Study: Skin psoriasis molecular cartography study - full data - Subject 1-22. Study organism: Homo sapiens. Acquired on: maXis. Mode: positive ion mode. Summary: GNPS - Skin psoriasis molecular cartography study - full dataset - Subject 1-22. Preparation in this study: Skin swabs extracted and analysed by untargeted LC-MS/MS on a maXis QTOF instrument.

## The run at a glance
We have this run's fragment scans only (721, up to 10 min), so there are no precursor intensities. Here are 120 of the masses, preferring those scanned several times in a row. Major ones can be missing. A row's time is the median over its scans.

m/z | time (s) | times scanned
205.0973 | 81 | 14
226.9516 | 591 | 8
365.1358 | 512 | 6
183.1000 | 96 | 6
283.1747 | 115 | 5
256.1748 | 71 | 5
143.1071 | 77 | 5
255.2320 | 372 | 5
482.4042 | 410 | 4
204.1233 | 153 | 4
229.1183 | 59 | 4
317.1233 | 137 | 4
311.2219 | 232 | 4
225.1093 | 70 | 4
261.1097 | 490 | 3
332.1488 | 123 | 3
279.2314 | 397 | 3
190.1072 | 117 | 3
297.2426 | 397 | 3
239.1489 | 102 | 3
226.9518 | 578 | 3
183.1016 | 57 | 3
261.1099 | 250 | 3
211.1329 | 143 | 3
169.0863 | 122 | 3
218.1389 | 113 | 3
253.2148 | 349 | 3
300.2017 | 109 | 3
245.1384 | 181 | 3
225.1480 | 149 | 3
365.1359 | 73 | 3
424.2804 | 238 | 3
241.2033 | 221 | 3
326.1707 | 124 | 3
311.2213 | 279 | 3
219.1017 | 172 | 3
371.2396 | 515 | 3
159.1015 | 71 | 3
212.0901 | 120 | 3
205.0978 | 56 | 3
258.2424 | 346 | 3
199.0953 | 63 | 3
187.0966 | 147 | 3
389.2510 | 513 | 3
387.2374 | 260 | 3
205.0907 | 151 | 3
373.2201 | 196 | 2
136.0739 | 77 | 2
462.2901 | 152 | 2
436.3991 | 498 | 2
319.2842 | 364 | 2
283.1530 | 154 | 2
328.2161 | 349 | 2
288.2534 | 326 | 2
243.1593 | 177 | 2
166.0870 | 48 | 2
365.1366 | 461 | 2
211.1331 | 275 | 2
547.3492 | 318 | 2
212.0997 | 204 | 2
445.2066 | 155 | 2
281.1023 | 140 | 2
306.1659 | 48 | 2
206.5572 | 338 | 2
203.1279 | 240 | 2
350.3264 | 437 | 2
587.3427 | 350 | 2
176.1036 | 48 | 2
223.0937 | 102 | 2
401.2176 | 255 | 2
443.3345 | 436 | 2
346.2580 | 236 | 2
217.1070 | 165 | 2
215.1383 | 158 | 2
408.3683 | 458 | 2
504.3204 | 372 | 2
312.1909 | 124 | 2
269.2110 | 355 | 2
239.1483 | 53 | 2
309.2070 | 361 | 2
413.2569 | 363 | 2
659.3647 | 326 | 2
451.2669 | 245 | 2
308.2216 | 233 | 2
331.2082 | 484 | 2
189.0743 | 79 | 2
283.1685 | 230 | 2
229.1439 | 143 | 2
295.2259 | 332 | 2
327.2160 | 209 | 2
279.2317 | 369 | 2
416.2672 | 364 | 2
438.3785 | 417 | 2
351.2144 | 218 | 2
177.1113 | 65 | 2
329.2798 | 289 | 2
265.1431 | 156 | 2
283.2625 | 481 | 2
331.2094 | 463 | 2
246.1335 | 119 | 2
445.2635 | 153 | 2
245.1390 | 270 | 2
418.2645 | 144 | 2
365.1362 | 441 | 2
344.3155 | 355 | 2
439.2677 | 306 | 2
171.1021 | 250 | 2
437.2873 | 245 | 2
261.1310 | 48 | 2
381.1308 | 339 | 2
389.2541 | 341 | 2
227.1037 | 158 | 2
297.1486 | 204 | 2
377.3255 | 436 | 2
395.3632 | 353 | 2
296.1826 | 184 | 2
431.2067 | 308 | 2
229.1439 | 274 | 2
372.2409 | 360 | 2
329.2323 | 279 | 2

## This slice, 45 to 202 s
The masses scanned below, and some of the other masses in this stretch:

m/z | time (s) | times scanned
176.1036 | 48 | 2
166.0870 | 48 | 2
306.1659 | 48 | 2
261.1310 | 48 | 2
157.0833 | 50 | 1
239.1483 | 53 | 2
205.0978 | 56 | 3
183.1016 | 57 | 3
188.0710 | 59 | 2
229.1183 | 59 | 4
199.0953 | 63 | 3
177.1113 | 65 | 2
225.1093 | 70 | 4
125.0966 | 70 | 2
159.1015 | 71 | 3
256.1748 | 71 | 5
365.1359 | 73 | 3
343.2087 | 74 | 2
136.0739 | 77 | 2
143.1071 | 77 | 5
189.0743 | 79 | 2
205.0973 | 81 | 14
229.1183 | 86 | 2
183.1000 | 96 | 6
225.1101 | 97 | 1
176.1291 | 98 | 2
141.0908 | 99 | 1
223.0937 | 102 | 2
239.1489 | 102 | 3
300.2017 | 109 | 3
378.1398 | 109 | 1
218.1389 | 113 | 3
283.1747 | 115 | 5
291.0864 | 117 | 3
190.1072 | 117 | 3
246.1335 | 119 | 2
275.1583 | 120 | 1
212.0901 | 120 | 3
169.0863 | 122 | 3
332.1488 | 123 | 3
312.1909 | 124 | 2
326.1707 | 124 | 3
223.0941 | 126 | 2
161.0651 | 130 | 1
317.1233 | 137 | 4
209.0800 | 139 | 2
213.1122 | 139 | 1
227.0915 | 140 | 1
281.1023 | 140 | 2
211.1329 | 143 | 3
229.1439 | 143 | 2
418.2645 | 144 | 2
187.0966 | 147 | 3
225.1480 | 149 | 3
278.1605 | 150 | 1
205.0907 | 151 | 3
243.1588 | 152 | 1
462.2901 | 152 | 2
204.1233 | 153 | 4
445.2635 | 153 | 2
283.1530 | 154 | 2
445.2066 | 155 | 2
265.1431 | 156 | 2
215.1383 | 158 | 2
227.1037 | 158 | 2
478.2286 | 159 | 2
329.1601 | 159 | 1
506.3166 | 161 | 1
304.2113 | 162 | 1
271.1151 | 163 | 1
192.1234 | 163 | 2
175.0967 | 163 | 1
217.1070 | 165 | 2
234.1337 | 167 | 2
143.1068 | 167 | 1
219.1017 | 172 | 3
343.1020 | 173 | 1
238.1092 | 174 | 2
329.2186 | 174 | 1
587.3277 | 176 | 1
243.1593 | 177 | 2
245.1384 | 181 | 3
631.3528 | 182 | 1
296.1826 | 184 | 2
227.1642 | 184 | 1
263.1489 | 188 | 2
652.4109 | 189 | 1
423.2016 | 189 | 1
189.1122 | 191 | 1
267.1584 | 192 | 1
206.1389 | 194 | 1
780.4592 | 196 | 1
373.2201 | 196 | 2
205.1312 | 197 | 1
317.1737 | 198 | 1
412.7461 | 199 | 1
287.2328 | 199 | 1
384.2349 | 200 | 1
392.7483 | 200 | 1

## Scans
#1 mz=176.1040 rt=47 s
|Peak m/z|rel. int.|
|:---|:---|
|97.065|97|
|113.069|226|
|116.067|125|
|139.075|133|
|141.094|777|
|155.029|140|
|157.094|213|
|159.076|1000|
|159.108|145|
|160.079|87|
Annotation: Tentative composition C6H14N3O3+. This scan alone may not settle the call.

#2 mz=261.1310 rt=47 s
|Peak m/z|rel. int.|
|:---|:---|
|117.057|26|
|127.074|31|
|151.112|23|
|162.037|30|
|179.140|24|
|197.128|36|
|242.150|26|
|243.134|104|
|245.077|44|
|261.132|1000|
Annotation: Tentative composition C10H22NaO6+. Another ion of the same compound would help confirm this.

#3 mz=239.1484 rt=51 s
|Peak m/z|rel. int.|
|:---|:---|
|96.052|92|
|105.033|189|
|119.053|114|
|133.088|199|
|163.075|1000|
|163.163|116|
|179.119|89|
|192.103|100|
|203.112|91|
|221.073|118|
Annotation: Tentative composition C10H23O6+. This scan alone may not settle the call. Some main peaks are unassigned, so the spectrum may be mixed.

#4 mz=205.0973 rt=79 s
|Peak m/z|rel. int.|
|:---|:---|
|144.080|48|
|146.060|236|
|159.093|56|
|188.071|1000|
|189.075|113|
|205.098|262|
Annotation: Tryptophan, C11H12N2O2, [M+H]+, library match (level 2). SMILES NC(Cc1c[nH]c2ccccc12)C(=O)O Alternative with the same formula: O=C(O)CNCc1c[nH]c2ccccc12. Class: Organoheterocyclic compounds > Indoles and derivatives.
Fragment ions:
- 144.080 C10H10N+ loss of CH3NO2
- 146.060 C9H8NO+ loss of C2H5NO
- 188.071 C11H10NO2+ loss of NH3
- 205.098 precursor

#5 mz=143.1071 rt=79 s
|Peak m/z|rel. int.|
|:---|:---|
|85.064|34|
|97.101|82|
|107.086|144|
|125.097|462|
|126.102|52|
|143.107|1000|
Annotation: Ion C8H15O2+, likely [M+H]+ of C8H14O2; structure open. Class: Lactones.
Ranked candidates for C8H14O2 [M+H]+:
- CCCC1CCCC(=O)O1 (0.24)
- gamma-Octanolactone, CCCCC1CCC(=O)O1 (0.12)
- something else (0.64)
Fragment ions:
- 85.064 C5H9O+ loss of C3H6O
- 97.101 C7H13+ loss of CH2O2
- 107.086 C8H11+ loss of 2 H2O
- 125.097 C8H13O+ loss of H2O
- 143.107 precursor

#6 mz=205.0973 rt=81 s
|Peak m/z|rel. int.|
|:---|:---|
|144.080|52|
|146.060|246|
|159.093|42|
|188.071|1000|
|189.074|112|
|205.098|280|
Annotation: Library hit: Tryptophan; C11H12N2O2; [M+H]+; NC(Cc1c[nH]c2ccccc12)C(=O)O. Alternative with the same formula: O=C(O)CNCc1c[nH]c2ccccc12. Class: Organoheterocyclic compounds / Indoles and derivatives.
Fragment ions:
- 144.080 C10H10N+ loss of CH3NO2
- 146.060 C9H8NO+ loss of C2H5NO
- 188.071 C11H10NO2+ loss of NH3
- 205.098 precursor

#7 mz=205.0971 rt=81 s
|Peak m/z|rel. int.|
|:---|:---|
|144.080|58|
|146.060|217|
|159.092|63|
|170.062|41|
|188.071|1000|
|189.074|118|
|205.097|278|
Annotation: Putatively Tryptophan (C11H12N2O2, [M+H]+): O=C(O)C(N)Cc1c[nH]c2ccccc12 Alternative with the same formula: O=C(O)CNCc1c[nH]c2ccccc12. Compound class: Organoheterocyclic compounds > Indoles and derivatives.
Fragment ions:
- 144.080 C10H10N+ loss of CH3NO2
- 146.060 C9H8NO+ loss of C2H5NO
- 159.092 C10H11N2+ loss of CH2O2
- 188.071 C11H10NO2+ loss of NH3
- 205.097 precursor

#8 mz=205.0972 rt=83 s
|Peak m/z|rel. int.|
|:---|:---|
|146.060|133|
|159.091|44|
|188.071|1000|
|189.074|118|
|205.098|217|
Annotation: Level 2: Tryptophan | C11H12N2O2 | [M+H]+ | NC(Cc1c[nH]c2ccccc12)C(=O)O The isomer O=C(O)CNCc1c[nH]c2ccccc12 fits about as well. Class: Organoheterocyclic compounds / Indoles and derivatives.
Fragment ions:
- 146.060 C9H8NO+ loss of C2H5NO
- 159.091 C10H11N2+ loss of CH2O2
- 188.071 C11H10NO2+ loss of NH3
- 205.098 precursor

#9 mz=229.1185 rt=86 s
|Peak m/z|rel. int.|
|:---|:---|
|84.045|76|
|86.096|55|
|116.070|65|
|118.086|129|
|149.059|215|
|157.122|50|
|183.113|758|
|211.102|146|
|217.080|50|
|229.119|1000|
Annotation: Ion C10H17N2O4+, likely [M+H]+ of C10H16N2O4; structure open. Class: Carboxylic acids and derivatives.
Ranked candidates for C10H16N2O4 [M+H]+:
- Pyroglutamylvaline, CC(C)C(NC(=O)C1CCC(=O)N1)C(=O)O (0.42)
- something else (0.58)
Fragment ions:
- 84.045 C4H6NO+ loss of C6H11NO3
- 86.096 C5H12N+ loss of C5H5NO4
- 116.070 C5H10NO2+ loss of C5H7NO2
- 118.086 C5H12NO2+ loss of C5H5NO2
- 149.059 C9H9O2+
- 157.122 C9H17O2+ loss of CN2O2
- 183.113 C9H15N2O2+ loss of CH2O2
- 229.119 precursor

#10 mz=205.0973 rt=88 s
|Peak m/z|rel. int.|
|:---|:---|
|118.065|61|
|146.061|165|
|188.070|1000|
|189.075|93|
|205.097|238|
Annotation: Level 2: Tryptophan | C11H12N2O2 | [M+H]+ | C(N)(Cc1c[nH]c2ccccc12)C(=O)O Ambiguous: O=C(O)CNCc1c[nH]c2ccccc12 fits too. Class: Indoles and derivatives.
Fragment ions:
- 118.065 C8H8N+ loss of C3H5NO2
- 146.061 C9H8NO+ loss of C2H5NO
- 188.070 C11H10NO2+ loss of NH3
- 205.097 precursor

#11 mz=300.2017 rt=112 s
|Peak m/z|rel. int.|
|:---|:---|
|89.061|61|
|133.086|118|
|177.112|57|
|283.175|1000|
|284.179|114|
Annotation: Best structure, with high confidence: Hexaethylene glycol, OCCOCCOCCOCCOCCOCCO (C12H26O7, [M+NH4]+). Class: Organooxygen compounds.
Ranked candidates for C12H26O7 [M+NH4]+:
- Hexaethylene glycol, OCCOCCOCCOCCOCCOCCO (0.96)
- something else (0.04)
Fragment ions:
- 89.061 C4H9O2+ from *CCOCCO
- 133.086 C6H13O3+ from *CCOCCOCCO
- 283.175 C12H27O7+ loss of NH3

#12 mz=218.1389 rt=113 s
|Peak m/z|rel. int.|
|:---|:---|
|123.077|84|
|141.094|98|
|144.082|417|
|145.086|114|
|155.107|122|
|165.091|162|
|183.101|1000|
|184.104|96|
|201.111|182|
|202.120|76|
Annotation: Ion C10H20NO4+, likely [M+NH4]+ of C10H16O4; structure open.
Ranked candidates for C10H16O4 [M+NH4]+:
- 6,9-dioxo-decanoic acid, CC(=O)CCC(=O)CCCCC(=O)O (0.23)
- something else (0.77)
Fragment ions:
- 155.107 C9H15O2+ loss of CH5NO2
- 165.091 C10H13O2+ loss of 2 H2O + NH3
- 183.101 C10H15O3+ loss of H2O + NH3
- 201.111 C10H17O4+ loss of NH3

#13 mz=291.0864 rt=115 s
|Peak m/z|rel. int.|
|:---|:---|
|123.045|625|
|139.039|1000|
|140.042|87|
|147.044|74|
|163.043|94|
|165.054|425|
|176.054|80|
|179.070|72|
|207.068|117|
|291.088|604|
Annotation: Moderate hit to epicatechin, Oc1cc(O)c2c(c1)OC(c1ccc(O)c(O)c1)C(O)C2; C15H14O6 as [M+H]+. The formula is firmer than the structure. The isomer 3`,4,4`,5,7-Pentahydroxyflavan (Oc1cc(O)c2c(c1)OC(c1ccc(O)c(O)c1)CC2O) fits about as well. Compound class: Phenylpropanoids and polyketides > Flavonoids.
Fragment ions:
- 123.045 C7H7O2+ loss of C8H8O4
- 139.039 C7H7O3+ loss of C8H8O3
- 147.044 C9H7O2+ loss of C6H8O4
- 165.054 C9H9O3+ loss of C6H6O3
- 179.070 C10H11O3+ loss of C5H4O3
- 291.088 precursor

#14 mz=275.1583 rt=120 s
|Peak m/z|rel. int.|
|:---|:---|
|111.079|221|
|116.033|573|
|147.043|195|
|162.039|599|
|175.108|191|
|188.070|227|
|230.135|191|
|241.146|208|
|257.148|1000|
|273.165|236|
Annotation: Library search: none. No confident formula. Losses from the precursor: H2O to 257.148. By mass alone: 116.033 C4H6NO3+.

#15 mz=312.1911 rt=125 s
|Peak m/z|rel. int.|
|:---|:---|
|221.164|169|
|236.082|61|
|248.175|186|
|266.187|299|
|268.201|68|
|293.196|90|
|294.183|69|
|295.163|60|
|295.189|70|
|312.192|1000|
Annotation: Ion C15H26N3O4+, likely [M+H]+ of C15H25N3O4; structure open.
Fragment ions:
- 221.164 C13H21N2O+ loss of C2H5NO3
- 248.175 C14H22N3O+ loss of CH2O2 + H2O
- 266.187 C14H24N3O2+ loss of CH2O2
- 268.201 C14H26N3O2+ loss of CO2
- 294.183 C15H24N3O3+ loss of H2O
- 295.163 C15H23N2O4+ loss of NH3
- 295.189 C15H25N3O3+•
- 312.192 precursor

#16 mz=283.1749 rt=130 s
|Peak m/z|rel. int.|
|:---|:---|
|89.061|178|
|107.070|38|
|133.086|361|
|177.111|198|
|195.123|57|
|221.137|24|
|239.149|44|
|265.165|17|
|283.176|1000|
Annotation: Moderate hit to Hexaethylene glycol, O(CCO)CCOCCOCCOCCOCCO; C12H26O7 as [M+H]+. The formula is firmer than the structure. (Organic oxygen compounds > Organooxygen compounds).
Fragment ions:
- 89.061 C4H9O2+ loss of C8H18O5
- 133.086 C6H13O3+ loss of C6H14O4
- 177.111 C8H17O4+ loss of C4H10O3
- 195.123 C8H19O5+ loss of C4H8O2
- 239.149 C10H23O6+ loss of C2H4O
- 283.176 precursor

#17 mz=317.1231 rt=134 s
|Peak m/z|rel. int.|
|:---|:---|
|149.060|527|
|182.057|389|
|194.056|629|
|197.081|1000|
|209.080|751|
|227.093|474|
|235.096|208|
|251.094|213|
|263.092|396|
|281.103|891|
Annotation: Ion C14H21O8+, likely [M+H]+ of C14H20O8; structure open.
Fragment ions:
- 149.060 C9H9O2+ loss of C5H12O6
- 182.057 C9H10O4+•
- 194.056 C10H10O4+•
- 197.081 C10H13O4+ loss of C4H8O4
- 209.080 C11H13O4+ loss of C3H8O4
- 227.093 C11H15O5+ loss of C3H6O3
- 235.096 C13H15O4+
- 263.092 C14H15O5+ loss of 3 H2O
- 281.103 C14H17O6+ loss of 2 H2O

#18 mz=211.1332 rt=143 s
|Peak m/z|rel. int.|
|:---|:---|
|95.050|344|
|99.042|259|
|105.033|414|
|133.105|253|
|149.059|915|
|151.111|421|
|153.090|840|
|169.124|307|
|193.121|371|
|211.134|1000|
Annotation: Ion formula C12H19O3+; adduct and structure open.
Fragment ions:
- 95.050 C6H7O+ loss of C6H12O2
- 105.033 C7H5O+
- 149.059 C9H9O2+
- 151.111 C10H15O+ loss of C2H4O2
- 153.090 C9H13O2+ loss of C3H6O
- 193.121 C12H17O2+ loss of H2O
- 211.134 precursor

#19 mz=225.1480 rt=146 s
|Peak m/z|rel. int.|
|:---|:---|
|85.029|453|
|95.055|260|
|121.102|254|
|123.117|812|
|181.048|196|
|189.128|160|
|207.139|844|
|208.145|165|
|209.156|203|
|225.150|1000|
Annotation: Ion formula C13H21O3+; adduct and structure open.
Fragment ions:
- 85.029 C4H5O2+ loss of C9H16O
- 123.117 C9H15+ loss of C4H6O3
- 189.128 C13H17O+ loss of 2 H2O
- 207.139 C13H19O2+ loss of H2O
- 225.150 precursor

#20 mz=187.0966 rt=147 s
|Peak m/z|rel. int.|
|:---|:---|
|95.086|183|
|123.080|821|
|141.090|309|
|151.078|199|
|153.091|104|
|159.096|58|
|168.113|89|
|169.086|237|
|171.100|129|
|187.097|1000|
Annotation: Ion formula C9H15O4+; adduct and structure open.
Fragment ions:
- 95.086 C7H11+ loss of C2H4O4
- 123.080 C8H11O+ loss of CH2O2 + H2O
- 141.090 C8H13O2+ loss of CH2O2
- 169.086 C9H13O3+ loss of H2O
- 187.097 precursor

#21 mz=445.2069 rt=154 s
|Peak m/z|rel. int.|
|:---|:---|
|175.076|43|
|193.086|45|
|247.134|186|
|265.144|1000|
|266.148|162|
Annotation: [M+H]+ of C21H32O10; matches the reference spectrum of CC(C=CC1(O)C2(C)COC1(C)CC(OC1OC(CO)C(O)C(O)C1O)C2)=CC(=O)O. Isomers are not excluded. Compound class: Prenol lipids.
Fragment ions:
- 193.086 C11H13O3+
- 247.134 C15H19O3+ loss of C6H14O7
- 265.144 C15H21O4+ loss of C6H12O6

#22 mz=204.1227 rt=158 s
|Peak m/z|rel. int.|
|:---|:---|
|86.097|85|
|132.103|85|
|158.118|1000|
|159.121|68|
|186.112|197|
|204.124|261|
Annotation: Ion formula C9H18NO4+; adduct and structure open. Class: Carboxylic acids and derivatives.
Fragment ions:
- 86.097 C5H12N+ loss of C4H6O4
- 132.103 C6H14NO2+ loss of C3H4O2
- 158.118 C8H16NO2+ loss of CH2O2
- 186.112 C9H16NO3+ loss of H2O
- 204.124 precursor

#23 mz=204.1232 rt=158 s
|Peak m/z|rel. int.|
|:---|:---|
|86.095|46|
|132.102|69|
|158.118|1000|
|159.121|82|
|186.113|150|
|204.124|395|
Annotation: Ion formula C9H18NO4+; adduct and structure open. Class: Carboxylic acids and derivatives.
Fragment ions:
- 86.095 C5H12N+ loss of C4H6O4
- 132.102 C6H14NO2+ loss of C3H4O2
- 158.118 C8H16NO2+ loss of CH2O2
- 186.113 C9H16NO3+ loss of H2O
- 204.124 precursor

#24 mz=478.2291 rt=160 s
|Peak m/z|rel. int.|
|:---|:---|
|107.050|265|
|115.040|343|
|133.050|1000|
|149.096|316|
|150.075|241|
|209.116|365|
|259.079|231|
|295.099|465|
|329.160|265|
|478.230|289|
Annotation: Ion formula C21H36NO11+; adduct and structure open. Class: Fatty Acyls.
Fragment ions:
- 107.050 C7H7O+
- 115.040 C5H7O3+
- 133.050 C5H9O4+
- 149.096 C10H13O+
- 150.075 C5H12NO4+
- 209.116 C12H17O3+
- 259.079 C11H15O7+
- 329.160 C16H25O7+ loss of C5H11NO4
- 478.230 precursor

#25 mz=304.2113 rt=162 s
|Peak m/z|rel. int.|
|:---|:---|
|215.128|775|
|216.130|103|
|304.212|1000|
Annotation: Tentative composition C15H30NO5+. The call may need more than this one scan.
Fragment ions:
- 215.128 C11H19O4+ loss of C4H11NO
- 304.212 precursor

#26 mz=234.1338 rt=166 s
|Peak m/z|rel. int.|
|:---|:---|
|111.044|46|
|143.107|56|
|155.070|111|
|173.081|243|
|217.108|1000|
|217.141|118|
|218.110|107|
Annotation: Ion formula C10H20NO5+; adduct and structure open.
Fragment ions:
- 111.044 C6H7O2+
- 143.107 C8H15O2+ loss of C2H5NO3
- 155.070 C8H11O3+
- 173.081 C8H13O4+ loss of C2H7NO
- 217.108 C10H17O5+ loss of NH3

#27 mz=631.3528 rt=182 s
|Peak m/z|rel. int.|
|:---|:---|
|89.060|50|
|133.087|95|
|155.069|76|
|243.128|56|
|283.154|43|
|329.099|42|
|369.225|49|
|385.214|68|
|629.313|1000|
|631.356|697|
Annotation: Tentative composition C28H55O15+. Another ion of the same compound would help confirm this.

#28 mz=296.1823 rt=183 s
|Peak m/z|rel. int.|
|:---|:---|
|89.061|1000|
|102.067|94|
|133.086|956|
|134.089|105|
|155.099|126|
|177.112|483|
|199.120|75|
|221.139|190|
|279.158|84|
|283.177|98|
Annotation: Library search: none. No confident formula. By mass alone: 89.061 C4H9O2+. Possible markers: 89.061 (polyethylene glycol unit).

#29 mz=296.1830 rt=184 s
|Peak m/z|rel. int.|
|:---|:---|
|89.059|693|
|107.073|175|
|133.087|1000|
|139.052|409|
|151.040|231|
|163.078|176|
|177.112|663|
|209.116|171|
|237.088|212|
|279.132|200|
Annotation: Tentative composition C16H26NO4+. This scan alone may not settle the call.
Fragment ions:
- 107.073 C7H9N+•
- 151.040 C8H7O3+ loss of C8H19NO
- 209.116 C12H17O3+ loss of C4H9NO

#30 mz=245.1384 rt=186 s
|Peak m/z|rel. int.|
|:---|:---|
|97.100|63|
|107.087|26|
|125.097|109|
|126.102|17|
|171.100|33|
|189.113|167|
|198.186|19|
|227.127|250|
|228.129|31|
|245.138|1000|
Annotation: Ion formula C12H21O5+; adduct and structure open. This scan alone may not settle the call.
Fragment ions:
- 97.100 C7H13+ loss of C5H8O5
- 189.113 C9H17O4+ loss of C3H4O
- 227.127 C12H19O4+ loss of H2O
- 245.138 precursor

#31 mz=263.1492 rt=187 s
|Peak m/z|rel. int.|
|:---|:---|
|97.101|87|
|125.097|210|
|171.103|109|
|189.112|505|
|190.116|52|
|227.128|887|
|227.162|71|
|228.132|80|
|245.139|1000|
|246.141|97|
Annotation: Tentatively the lipid MG 9:1;O2 (C12H22O6, [M+H]+).
Fragment ions:
- 97.101 C7H13+ loss of C5H10O6
- 125.097 C8H13O+ loss of C4H10O5
- 189.112 C9H17O4+ loss of C3H6O2
- 227.128 C12H19O4+ loss of 2 H2O
- 245.139 C12H21O5+ loss of H2O

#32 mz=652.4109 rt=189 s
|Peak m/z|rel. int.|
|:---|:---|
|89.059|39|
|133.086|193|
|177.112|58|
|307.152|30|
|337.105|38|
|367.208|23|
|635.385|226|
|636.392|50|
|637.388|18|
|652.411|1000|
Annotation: [M+NH4]+ of C28H58O15, probably HO-PEG14-OH, OCCOCCOCCOCCOCCOCCOCCOCCOCCOCCOCCOCCOCCOCCO. Class: Organooxygen compounds.
Ranked candidates for C28H58O15 [M+NH4]+:
- HO-PEG14-OH, OCCOCCOCCOCCOCCOCCOCCOCCOCCOCCOCCOCCOCCOCCO (0.74)
- something else (0.26)
Fragment ions:
- 89.059 C4H9O2+ from *CCOCCO
- 133.086 C6H13O3+ from *CCOCCOCCO
- 177.112 C8H17O4+ from *CCOCCOCCOCCO
- 307.152 C17H23O5+
- 635.385 C28H59O15+ loss of NH3
- 652.411 precursor

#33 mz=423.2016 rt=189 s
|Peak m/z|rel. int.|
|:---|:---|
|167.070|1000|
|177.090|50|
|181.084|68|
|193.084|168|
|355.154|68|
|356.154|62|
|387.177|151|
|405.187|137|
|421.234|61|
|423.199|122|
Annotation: Tentatively 5,5'-Dimethoxysecoisolariciresinol, COc1cc(CC(CO)C(CO)Cc2cc(OC)c(O)c(OC)c2)cc(OC)c1O (C22H30O8, [M+H]+). Class: Dibenzylbutane lignans.
Ranked candidates for C22H30O8 [M+H]+:
- 5,5'-Dimethoxysecoisolariciresinol, COc1cc(CC(CO)C(CO)Cc2cc(OC)c(O)c(OC)c2)cc(OC)c1O (0.50)
- COc1cc(CC(O)C(O)CC(O)CCc2cc(OC)c(O)c(OC)c2)ccc1O (0.04)
- something else (0.46)
Fragment ions:
- 167.070 C9H11O3+
- 177.090 C11H13O2+
- 193.084 C11H13O3+
- 355.154 C21H23O5+
- 387.177 C22H27O6+ loss of 2 H2O
- 405.187 C22H29O7+ loss of H2O
- 423.199 precursor

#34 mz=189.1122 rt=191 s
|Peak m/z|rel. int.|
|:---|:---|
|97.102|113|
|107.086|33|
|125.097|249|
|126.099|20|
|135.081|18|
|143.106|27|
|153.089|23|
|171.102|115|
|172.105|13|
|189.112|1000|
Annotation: C9H16O4, seen as [M+H]+. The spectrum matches Azelaic acid, O=C(O)CCCCCCCC(=O)O (MSI level 2). Lipid shorthand: FA 9:1;O2. Belongs to Lipids and lipid-like molecules > Fatty Acyls.
Fragment ions:
- 97.102 C7H13+ loss of C2H4O4
- 107.086 C8H11+
- 125.097 C8H13O+ loss of CH2O2 + H2O
- 135.081 C9H11O+ loss of 3 H2O
- 143.106 C8H15O2+ loss of CH2O2
- 171.102 C9H15O3+ loss of H2O
- 189.112 precursor

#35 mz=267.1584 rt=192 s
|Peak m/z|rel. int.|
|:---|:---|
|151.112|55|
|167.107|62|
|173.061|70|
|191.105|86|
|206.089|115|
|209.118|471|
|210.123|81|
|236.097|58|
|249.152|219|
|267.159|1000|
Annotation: Ion C15H23O4+, likely [M+H]+ of C15H22O4; structure open.

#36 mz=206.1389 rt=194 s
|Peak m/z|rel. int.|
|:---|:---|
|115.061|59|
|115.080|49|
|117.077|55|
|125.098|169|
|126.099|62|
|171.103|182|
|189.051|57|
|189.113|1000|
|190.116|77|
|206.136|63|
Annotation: Comes out with scan 34, and the two masses fit one molecule, C9H16O4, as [M+H]+ there and [M+NH4]+ here. Tentatively Azelaic acid, O=C(O)CCCCCCCC(=O)O (C9H16O4, [M+NH4]+). This scan alone may not settle the call.
Ranked candidates for C9H16O4 [M+NH4]+:
- Azelaic acid, O=C(O)CCCCCCCC(=O)O (0.62)
- Nonate, CCCCCC(CC(=O)O)C(=O)O (0.03)
- something else (0.35)
Fragment ions:
- 189.113 C9H17O4+ loss of NH3

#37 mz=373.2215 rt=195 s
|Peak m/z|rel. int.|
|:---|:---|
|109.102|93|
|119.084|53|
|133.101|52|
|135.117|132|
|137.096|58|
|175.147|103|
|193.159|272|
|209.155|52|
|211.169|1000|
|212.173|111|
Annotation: [M+H]+ of C19H32O7; a weak lead is CC1=C(CCC(C)OC2OC(CO)C(O)C(O)C2O)C(C)(C)CC(=O)C1 or something close to it. Class: Fatty Acyls.
Fragment ions:
- 109.102 C8H13+
- 119.084 C9H11+
- 133.101 C10H13+
- 135.117 C10H15+
- 137.096 C9H13O+
- 175.147 C13H19+ loss of C6H14O7
- 193.159 C13H21O+ loss of C6H12O6
- 209.155 C13H21O2+ loss of C6H12O5
- 211.169 C13H23O2+ loss of C6H10O5

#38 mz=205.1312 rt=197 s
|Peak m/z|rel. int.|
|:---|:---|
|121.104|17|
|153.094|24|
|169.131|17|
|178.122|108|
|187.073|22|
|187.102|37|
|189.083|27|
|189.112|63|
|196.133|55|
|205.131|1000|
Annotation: Ion formula C10H18N2NaO+; adduct and structure open. This scan alone may not settle the call.

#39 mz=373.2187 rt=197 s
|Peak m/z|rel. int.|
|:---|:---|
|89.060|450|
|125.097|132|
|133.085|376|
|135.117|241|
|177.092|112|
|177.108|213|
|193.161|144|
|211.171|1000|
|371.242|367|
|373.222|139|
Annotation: Ion formula C19H33O7+; adduct and structure open. This scan alone may not settle the call.

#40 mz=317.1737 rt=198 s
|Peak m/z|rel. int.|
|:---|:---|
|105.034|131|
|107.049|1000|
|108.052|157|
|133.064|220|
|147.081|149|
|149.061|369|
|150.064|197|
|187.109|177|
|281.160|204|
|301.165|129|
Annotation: Ion C19H25O4+, likely [M+H]+ of C19H24O4; structure open.
Fragment ions:
- 105.034 C7H5O+
- 107.049 C7H7O+
- 133.064 C9H9O+ loss of C10H16O3
- 147.081 C10H11O+ loss of C9H14O3

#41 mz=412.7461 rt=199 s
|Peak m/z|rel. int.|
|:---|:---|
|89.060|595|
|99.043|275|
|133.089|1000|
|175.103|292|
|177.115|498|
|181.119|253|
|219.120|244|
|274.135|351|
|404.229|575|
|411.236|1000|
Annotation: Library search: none. No confident formula. By mass alone: 89.060 C4H9O2+. Possible markers: 89.060 (polyethylene glycol unit).

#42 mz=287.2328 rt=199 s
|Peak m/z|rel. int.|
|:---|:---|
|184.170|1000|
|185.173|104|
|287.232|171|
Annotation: [M+H]+ of C15H30N2O3, probably carboxymethyl-dimethyl-[3-(octanoylamino)propyl]azanium, CCCCCCCC(=O)NCCC[N+](C)(C)CC(=O)[O-].
Ranked candidates for C15H30N2O3 [M+H]+:
- carboxymethyl-dimethyl-[3-(octanoylamino)propyl]azanium, CCCCCCCC(=O)NCCC[N+](C)(C)CC(=O)[O-] (0.82)
- something else (0.18)
Fragment ions:
- 184.170 C11H22NO+ from *CCCNC(=O)CCCCCCC
- 287.232 precursor

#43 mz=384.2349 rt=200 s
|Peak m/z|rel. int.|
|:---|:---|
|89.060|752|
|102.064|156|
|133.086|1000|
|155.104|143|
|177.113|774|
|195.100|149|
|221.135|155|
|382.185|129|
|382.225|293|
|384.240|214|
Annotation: Tentative composition C20H34NO6+. This scan alone may not settle the call.
Fragment ions:
- 89.060 C4H9O2+
- 133.086 C6H13O3+
- 177.113 C11H15NO+•
- 384.240 precursor

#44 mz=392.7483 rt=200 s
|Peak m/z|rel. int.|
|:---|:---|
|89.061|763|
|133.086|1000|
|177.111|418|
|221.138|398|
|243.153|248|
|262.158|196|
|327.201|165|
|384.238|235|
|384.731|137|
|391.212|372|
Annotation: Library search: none. No confident formula. By mass alone: 89.061 C4H9O2+. Possible markers: 89.061 (polyethylene glycol unit).

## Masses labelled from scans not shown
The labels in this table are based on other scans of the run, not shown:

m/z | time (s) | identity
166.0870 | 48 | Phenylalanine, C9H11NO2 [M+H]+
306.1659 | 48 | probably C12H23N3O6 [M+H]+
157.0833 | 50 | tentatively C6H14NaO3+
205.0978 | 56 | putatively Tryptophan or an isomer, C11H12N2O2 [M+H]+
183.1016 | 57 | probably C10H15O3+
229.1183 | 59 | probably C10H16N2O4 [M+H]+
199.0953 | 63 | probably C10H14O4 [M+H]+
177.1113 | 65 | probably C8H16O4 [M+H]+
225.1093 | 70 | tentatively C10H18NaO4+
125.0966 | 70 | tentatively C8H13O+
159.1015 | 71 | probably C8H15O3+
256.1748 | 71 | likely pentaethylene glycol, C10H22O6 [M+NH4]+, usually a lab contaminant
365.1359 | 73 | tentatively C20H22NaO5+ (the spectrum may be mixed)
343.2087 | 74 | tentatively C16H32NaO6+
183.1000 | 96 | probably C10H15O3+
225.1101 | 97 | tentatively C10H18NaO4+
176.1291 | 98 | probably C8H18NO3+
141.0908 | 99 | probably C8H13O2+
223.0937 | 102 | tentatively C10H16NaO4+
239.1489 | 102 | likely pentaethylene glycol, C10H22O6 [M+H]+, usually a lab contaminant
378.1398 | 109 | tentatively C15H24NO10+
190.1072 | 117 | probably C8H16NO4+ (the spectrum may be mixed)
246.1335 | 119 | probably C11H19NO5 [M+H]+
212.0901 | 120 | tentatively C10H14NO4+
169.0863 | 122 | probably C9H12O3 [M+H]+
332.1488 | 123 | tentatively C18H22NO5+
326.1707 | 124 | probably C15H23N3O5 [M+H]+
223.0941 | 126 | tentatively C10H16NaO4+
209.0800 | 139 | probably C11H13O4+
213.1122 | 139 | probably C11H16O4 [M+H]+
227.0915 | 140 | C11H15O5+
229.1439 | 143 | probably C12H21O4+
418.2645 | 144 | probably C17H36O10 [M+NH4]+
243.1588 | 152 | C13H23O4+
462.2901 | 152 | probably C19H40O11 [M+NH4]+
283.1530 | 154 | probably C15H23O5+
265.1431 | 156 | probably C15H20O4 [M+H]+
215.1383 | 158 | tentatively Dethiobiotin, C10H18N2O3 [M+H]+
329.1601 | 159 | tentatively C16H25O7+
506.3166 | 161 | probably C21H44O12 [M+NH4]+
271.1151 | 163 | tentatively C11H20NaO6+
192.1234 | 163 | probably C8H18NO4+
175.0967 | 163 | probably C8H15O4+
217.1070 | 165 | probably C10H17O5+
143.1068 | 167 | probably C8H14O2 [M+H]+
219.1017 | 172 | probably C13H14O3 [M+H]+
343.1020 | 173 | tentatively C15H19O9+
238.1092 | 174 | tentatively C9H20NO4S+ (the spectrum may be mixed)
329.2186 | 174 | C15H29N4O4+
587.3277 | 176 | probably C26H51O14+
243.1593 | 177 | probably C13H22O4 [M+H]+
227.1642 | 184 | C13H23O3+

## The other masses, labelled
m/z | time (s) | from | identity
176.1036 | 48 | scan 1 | tentatively C6H14N3O3+
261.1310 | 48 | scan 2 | tentatively C10H22NaO6+
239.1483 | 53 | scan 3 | tentatively C10H23O6+ (the spectrum may be mixed)
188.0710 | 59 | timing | probably [M+H-NH3]+ of the molecule that gives 205.0978 (putatively Tryptophan or an isomer)
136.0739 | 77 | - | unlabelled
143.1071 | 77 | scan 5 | probably C8H14O2 [M+H]+
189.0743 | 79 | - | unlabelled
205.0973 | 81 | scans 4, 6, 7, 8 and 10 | putatively Tryptophan or an isomer, C11H12N2O2 [M+H]+
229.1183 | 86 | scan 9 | probably C10H16N2O4 [M+H]+
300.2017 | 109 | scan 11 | Hexaethylene glycol, C12H26O7 [M+NH4]+, usually a lab contaminant
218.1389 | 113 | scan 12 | probably C10H16O4 [M+NH4]+
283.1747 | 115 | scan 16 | tentatively Hexaethylene glycol or an isomer, C12H26O7 [M+H]+, usually a lab contaminant
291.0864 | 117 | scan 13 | tentatively epicatechin or an isomer, C15H14O6 [M+H]+
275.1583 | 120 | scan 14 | unlabelled
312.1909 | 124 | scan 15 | probably C15H25N3O4 [M+H]+
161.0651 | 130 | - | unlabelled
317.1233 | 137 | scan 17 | probably C14H20O8 [M+H]+
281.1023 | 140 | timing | probably [M+H-2H2O]+ of the molecule that gives 317.1233 (C14H20O8)
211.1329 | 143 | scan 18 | C12H19O3+
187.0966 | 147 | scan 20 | C9H15O4+
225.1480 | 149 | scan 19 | C13H21O3+
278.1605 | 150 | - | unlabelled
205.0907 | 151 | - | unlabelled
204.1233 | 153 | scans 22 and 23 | C9H18NO4+
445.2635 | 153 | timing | probably [M+H]+ of the molecule that gives 462.2901 (C19H40O11)
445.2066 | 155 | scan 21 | putatively CC(C=CC1(O)C2(C)COC1(C)CC(OC1OC(CO)C(O)C(O)C1O)C2)=CC(=O)O or an isomer, C21H32O10 [M+H]+
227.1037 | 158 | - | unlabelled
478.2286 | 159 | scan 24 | C21H36NO11+
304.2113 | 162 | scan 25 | tentatively C15H30NO5+
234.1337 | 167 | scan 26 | C10H20NO5+
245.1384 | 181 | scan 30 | probably C12H21O5+
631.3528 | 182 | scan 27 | tentatively C28H55O15+
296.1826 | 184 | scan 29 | tentatively C16H26NO4+
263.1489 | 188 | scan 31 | tentatively MG 9:1;O2, C12H22O6 [M+H]+
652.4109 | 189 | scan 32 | likely HO-PEG14-OH, C28H58O15 [M+NH4]+, usually a lab contaminant
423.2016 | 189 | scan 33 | tentatively 5,5'-Dimethoxysecoisolariciresinol, C22H30O8 [M+H]+
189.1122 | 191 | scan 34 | putatively Azelaic acid, C9H16O4 [M+H]+
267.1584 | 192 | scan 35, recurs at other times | probably C15H22O4 [M+H]+ (perhaps background, or a peak's tail)
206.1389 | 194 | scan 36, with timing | probably [M+NH4]+ of the molecule that gives 189.1122 (putatively Azelaic acid)
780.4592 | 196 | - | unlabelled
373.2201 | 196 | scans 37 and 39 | tentatively CC1=C(CCC(C)OC2OC(CO)C(O)C(O)C2O)C(C)(C)CC(=O)C1 or an isomer, C19H32O7 [M+H]+
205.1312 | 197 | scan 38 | probably C10H18N2NaO+
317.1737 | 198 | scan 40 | probably C19H24O4 [M+H]+
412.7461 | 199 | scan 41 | unlabelled
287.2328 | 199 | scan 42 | likely carboxymethyl-dimethyl-[3-(octanoylamino)propyl]azanium, C15H30N2O3 [M+H]+, usually a lab contaminant
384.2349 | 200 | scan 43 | tentatively C20H34NO6+
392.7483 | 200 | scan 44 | unlabelled

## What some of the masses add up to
- At 56 s, 2 masses probably come from one molecule, putatively Tryptophan or an isomer (C11H12N2O2): 205.0978 [M+H]+ and 188.0710 [M+H-NH3]+.
- At 137 s, 2 masses probably come from one molecule, C14H20O8: 317.1233 [M+H]+ and 281.1023 [M+H-2H2O]+.
- At 152 s, 2 masses probably come from one molecule, C19H40O11: 462.2901 [M+NH4]+ and 445.2635 [M+H]+.
- At 191 s, 2 masses probably come from one molecule, putatively Azelaic acid (C9H16O4): 189.1122 [M+H]+ and 206.1389 [M+NH4]+.